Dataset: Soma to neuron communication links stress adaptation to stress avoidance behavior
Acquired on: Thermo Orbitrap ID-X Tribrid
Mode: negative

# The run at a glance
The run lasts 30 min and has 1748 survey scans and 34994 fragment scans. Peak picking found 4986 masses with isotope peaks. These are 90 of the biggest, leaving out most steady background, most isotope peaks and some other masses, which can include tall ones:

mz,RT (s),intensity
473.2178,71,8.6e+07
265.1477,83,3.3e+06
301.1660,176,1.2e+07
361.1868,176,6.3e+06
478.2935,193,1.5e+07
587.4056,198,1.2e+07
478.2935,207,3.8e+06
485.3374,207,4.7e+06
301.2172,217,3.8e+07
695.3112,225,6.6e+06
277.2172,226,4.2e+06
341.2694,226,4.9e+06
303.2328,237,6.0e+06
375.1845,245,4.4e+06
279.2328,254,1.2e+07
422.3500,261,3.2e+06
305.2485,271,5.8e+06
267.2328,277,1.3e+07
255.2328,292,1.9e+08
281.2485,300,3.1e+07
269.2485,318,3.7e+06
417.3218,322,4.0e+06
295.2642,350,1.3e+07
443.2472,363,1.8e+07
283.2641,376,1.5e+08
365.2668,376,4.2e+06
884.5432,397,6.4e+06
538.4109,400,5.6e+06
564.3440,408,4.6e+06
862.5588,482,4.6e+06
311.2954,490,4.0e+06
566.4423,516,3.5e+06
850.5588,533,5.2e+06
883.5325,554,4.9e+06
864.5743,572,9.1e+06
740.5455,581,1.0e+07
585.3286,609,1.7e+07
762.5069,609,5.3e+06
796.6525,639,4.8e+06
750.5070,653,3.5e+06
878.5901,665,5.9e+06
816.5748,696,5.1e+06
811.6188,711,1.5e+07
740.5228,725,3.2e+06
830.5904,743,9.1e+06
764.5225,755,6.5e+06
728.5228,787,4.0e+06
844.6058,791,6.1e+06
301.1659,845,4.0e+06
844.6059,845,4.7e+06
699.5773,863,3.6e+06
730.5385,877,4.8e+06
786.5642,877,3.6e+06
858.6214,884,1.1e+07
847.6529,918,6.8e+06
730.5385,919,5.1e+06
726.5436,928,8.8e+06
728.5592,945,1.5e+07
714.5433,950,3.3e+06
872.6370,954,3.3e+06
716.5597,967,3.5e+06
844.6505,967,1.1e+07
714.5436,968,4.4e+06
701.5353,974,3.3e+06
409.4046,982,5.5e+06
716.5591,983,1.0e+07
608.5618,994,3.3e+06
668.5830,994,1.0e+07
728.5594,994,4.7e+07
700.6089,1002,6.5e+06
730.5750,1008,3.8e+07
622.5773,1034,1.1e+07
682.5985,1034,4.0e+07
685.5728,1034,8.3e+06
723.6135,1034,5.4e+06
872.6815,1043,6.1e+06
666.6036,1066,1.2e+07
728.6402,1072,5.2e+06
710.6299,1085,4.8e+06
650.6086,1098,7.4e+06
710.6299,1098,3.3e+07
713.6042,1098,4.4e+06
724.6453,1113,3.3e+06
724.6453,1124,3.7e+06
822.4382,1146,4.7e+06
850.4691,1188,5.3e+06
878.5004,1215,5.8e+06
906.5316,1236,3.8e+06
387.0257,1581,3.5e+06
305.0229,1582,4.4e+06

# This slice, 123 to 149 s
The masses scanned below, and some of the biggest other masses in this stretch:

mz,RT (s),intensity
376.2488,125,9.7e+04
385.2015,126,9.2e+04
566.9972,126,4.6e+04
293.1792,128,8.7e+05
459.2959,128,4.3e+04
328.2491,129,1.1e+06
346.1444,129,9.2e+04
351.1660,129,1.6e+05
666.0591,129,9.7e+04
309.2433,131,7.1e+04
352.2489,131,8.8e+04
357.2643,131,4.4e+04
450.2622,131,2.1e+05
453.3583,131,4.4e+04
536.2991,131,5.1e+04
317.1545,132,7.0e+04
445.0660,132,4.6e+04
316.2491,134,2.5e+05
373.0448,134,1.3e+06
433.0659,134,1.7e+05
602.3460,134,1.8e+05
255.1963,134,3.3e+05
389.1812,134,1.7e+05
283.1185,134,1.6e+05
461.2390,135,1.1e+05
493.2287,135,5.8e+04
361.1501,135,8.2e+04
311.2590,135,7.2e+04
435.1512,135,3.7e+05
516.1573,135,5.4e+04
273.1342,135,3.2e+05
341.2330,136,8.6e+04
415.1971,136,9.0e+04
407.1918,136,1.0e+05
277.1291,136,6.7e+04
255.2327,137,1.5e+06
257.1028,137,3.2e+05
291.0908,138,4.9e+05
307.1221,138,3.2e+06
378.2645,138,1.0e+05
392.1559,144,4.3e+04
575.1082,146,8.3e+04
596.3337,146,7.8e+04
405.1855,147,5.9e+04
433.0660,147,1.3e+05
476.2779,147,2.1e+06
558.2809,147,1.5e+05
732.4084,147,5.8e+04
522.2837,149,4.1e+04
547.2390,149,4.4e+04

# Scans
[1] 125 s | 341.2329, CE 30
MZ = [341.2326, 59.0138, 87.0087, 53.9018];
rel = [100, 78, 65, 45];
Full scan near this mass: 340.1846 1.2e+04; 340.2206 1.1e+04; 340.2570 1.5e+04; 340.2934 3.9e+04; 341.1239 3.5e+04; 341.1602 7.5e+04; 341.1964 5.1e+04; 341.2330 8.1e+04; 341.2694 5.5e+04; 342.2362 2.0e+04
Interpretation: Ion formula C19H33O5-; adduct and structure open. Confidence 0.94.
Peaks: m/z 341.2326 C19H33O5- (precursor); m/z 87.0087 C3H3O3-; m/z 59.0138 C2H3O2-

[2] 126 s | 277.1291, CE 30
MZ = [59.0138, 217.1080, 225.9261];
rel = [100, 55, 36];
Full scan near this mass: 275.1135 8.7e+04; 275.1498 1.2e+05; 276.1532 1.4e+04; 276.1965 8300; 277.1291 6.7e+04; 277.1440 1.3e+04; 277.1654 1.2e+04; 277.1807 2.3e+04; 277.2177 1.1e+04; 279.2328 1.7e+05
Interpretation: Ion formula C12H21O7-; adduct and structure open. Confidence 0.92.
Peaks: m/z 217.1080 C10H17O5- loss of C2H4O2; m/z 59.0138 C2H3O2-

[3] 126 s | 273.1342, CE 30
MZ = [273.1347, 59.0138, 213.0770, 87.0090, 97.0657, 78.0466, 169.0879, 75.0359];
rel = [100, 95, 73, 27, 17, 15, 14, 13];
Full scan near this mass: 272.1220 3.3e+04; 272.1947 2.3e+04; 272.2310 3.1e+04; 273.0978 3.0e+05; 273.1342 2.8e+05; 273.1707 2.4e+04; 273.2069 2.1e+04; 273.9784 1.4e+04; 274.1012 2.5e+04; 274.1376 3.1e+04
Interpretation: Ion formula C13H21O6-; adduct and structure open. Confidence 1.00.
Peaks: m/z 273.1347 C13H21O6- (precursor); m/z 213.0770 C10H13O5- loss of C3H8O; m/z 169.0879 C9H13O3-; m/z 97.0657 C6H9O-; m/z 87.0090 C3H3O3-; m/z 78.0466 C6H6-•; m/z 59.0138 C2H3O2-

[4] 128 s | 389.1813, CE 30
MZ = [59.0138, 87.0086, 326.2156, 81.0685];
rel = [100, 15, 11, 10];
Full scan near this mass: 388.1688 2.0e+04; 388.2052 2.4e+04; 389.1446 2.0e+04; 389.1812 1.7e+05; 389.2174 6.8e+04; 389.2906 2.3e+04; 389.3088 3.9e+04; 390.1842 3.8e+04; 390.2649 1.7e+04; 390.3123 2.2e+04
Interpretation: Ion formula C18H29O9-; adduct and structure open. Confidence 0.98.
Peaks: m/z 87.0086 C3H3O3-; m/z 59.0138 C2H3O2-

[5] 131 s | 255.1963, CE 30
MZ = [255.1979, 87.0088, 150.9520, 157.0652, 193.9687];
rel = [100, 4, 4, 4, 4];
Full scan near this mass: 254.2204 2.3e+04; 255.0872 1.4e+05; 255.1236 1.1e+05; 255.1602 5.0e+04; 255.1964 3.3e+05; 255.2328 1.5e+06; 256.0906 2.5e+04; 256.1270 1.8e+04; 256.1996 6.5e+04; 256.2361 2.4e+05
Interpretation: Tentative composition C15H27O3-. The spectrum may be mixed.

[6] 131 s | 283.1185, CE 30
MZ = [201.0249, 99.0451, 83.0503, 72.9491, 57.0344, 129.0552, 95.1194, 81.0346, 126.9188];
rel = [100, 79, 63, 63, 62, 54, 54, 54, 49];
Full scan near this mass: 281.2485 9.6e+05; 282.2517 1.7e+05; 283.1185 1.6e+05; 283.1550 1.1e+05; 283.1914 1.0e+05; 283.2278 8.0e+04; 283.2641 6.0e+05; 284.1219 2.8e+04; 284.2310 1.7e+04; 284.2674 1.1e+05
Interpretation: Ion formula C14H19O6-; adduct and structure open. This scan alone may not settle the call. Confidence 0.93. The spectrum may be mixed.
Peaks: m/z 129.0552 C6H9O3-; m/z 99.0451 C5H7O2-; m/z 83.0503 C5H7O-; m/z 81.0346 C5H5O-; m/z 57.0344 C3H5O-

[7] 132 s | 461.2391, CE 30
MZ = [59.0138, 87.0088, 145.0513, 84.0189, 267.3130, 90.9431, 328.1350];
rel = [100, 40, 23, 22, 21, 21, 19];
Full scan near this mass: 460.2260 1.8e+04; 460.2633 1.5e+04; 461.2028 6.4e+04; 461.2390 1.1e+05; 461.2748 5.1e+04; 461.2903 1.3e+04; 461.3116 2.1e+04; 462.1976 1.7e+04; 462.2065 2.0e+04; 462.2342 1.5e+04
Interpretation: Tentative composition C22H37O10-. Confidence 0.58. The spectrum may be mixed.
Peaks: m/z 145.0513 C6H9O4-; m/z 87.0088 C3H3O3-; m/z 59.0138 C2H3O2-

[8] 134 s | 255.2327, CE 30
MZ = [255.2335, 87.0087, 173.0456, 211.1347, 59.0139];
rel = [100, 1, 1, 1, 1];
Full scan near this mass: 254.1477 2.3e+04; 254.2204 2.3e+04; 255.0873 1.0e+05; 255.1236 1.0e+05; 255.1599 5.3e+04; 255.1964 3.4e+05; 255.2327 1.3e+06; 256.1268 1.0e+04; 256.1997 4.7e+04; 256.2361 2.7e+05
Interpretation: Ion formula C16H31O2-; adduct and structure open. This scan alone may not settle the call.

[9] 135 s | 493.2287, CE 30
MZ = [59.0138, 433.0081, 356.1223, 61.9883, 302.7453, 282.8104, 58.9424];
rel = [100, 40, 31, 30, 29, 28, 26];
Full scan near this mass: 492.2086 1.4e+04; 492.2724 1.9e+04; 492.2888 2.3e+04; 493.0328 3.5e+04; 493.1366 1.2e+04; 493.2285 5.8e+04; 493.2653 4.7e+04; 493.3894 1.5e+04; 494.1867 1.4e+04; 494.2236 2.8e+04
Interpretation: Ion formula C22H37O12-; adduct and structure open. This ion alone may not settle the call. Some main peaks are unassigned, so the spectrum may be mixed. The spectrum may be mixed.

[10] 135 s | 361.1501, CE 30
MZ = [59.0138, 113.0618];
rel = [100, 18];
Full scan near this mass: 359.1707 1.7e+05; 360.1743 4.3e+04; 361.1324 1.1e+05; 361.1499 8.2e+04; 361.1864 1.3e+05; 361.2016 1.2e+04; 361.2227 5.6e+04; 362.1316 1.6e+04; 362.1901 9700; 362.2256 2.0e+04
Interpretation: Ion formula C16H25O9-; adduct and structure open. Confidence 0.95.
Peaks: m/z 113.0618 C6H9O2-; m/z 59.0138 C2H3O2-

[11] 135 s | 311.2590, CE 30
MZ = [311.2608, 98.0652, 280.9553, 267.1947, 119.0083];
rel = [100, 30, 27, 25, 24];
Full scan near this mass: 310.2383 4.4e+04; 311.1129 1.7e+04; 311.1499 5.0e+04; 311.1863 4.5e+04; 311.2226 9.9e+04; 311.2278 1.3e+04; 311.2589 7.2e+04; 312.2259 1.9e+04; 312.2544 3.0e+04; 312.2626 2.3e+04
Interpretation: Ion formula C19H35O3-; adduct and structure open. This scan alone may not settle the call. The spectrum may be mixed.

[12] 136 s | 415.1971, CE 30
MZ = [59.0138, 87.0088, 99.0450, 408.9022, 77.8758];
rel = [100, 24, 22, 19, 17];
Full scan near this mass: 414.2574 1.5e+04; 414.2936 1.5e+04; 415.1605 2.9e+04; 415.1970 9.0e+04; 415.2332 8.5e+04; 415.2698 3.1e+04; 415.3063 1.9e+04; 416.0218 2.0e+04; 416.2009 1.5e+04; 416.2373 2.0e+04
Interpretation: Ion formula C20H31O9-; adduct and structure open. This scan alone may not settle the call. Confidence 0.91. The spectrum may be mixed.
Peaks: m/z 99.0450 C5H7O2-; m/z 87.0088 C3H3O3-; m/z 59.0138 C2H3O2-

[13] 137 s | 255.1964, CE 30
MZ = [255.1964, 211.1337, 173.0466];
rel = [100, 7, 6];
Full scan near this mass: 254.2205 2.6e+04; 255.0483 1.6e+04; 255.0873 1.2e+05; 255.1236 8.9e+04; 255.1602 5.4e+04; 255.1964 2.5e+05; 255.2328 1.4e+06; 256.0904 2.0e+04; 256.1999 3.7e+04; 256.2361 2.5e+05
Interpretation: Tentative composition C15H27O3-. Confidence 0.66. The spectrum may be mixed.
Peaks: m/z 255.1964 C15H27O3- (precursor); m/z 211.1337 C12H19O3- loss of C3H8

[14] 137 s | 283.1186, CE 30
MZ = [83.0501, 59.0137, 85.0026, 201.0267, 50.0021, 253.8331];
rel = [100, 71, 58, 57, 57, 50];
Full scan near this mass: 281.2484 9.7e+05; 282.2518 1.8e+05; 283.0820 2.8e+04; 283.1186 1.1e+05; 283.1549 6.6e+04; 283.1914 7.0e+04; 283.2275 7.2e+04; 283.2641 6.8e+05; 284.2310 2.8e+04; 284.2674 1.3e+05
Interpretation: Tentative composition C14H19O6-. This scan alone may not settle the call. The spectrum may be mixed.

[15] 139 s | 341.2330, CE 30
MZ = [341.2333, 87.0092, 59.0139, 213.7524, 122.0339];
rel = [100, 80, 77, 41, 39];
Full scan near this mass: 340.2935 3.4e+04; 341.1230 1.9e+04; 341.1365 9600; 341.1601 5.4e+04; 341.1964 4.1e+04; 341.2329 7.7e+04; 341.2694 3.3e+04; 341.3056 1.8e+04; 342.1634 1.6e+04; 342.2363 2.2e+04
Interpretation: Ion formula C19H33O5-; adduct and structure open. Confidence 0.95.
Peaks: m/z 341.2333 C19H33O5- (precursor); m/z 87.0092 C3H3O3-; m/z 59.0139 C2H3O2-

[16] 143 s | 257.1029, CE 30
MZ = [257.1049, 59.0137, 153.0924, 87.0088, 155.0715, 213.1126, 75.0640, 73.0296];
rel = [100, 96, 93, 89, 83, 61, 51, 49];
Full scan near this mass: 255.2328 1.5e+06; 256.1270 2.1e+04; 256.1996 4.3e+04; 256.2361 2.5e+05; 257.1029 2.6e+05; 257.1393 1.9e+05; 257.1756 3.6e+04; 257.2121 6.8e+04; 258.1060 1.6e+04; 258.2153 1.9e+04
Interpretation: Ion formula C12H17O6-; adduct and structure open. Confidence 0.97.
Peaks: m/z 257.1049 C12H17O6- (precursor); m/z 213.1126 C11H17O4- loss of CO2; m/z 155.0715 C8H11O3-; m/z 153.0924 C9H13O2-; m/z 87.0088 C3H3O3-; m/z 73.0296 C3H5O2-; m/z 59.0137 C2H3O2-

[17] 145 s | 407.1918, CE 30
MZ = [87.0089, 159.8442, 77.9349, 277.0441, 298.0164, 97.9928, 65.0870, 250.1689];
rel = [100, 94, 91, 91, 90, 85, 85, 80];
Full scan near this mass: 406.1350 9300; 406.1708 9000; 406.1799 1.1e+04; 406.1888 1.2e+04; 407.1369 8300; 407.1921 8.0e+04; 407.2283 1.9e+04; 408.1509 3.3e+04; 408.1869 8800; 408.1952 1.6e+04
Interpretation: Tentative composition C18H31O10-. Some main peaks are unassigned, so the spectrum may be mixed.

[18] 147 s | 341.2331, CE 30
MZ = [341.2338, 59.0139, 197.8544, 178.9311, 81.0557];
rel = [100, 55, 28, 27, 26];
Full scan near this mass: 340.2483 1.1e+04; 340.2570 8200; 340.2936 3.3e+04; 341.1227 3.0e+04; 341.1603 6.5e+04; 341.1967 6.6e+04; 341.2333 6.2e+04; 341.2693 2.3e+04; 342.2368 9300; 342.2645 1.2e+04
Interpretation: Tentative composition C19H33O5-. The spectrum may be mixed.

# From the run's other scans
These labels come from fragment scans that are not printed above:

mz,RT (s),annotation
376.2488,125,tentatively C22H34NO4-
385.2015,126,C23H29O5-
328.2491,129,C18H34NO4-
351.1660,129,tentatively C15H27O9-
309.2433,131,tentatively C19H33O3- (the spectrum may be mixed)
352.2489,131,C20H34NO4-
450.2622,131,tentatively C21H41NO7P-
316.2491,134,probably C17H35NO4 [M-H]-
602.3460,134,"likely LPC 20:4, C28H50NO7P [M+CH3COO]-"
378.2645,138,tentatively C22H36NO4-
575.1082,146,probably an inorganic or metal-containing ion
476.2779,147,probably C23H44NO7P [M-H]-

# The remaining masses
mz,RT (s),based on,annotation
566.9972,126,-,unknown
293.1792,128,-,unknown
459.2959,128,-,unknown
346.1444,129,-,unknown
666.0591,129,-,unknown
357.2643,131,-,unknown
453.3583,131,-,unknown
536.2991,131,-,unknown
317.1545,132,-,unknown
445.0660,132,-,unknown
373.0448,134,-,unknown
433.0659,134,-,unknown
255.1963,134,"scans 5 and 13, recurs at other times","tentatively C15H27O3- (the spectrum may be mixed) (perhaps background, or a peak's tail)"
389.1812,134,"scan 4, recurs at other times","C18H29O9- (perhaps background, or a peak's tail)"
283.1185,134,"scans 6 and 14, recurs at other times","probably C14H19O6- (the spectrum may be mixed) (perhaps background, or a peak's tail)"
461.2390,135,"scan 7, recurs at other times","tentatively C22H37O10- (the spectrum may be mixed) (perhaps background, or a peak's tail)"
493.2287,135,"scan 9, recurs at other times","probably C22H37O12- (the spectrum may be mixed) (perhaps background, or a peak's tail)"
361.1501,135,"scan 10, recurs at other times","C16H25O9- (perhaps background, or a peak's tail)"
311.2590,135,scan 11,probably C19H35O3- (the spectrum may be mixed)
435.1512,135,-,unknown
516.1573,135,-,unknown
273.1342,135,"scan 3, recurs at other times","C13H21O6- (perhaps background, or a peak's tail)"
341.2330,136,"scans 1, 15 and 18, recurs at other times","C19H33O5- (perhaps background, or a peak's tail)"
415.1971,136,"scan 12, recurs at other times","probably C20H31O9- (the spectrum may be mixed) (perhaps background, or a peak's tail)"
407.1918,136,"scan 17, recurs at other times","tentatively C18H31O10- (the spectrum may be mixed) (perhaps background, or a peak's tail)"
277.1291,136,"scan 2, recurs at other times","C12H21O7- (perhaps background, or a peak's tail)"
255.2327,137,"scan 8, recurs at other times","probably C16H31O2- (perhaps background, or a peak's tail)"
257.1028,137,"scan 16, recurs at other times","C12H17O6- (perhaps background, or a peak's tail)"
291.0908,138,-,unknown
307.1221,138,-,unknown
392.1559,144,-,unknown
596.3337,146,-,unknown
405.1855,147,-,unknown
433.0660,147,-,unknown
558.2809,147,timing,probably [M-H+CH3COONa]- of the molecule that gives 476.2779 (C23H44NO7P)
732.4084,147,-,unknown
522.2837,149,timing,probably [M+HCOO]- of the molecule that gives 476.2779 (C23H44NO7P)
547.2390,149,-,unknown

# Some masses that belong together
- At 147 s, 3 masses probably come from one molecule, C23H44NO7P: 476.2779 [M-H]-, 522.2837 [M+HCOO]- and 558.2809 [M-H+CH3COONa]-.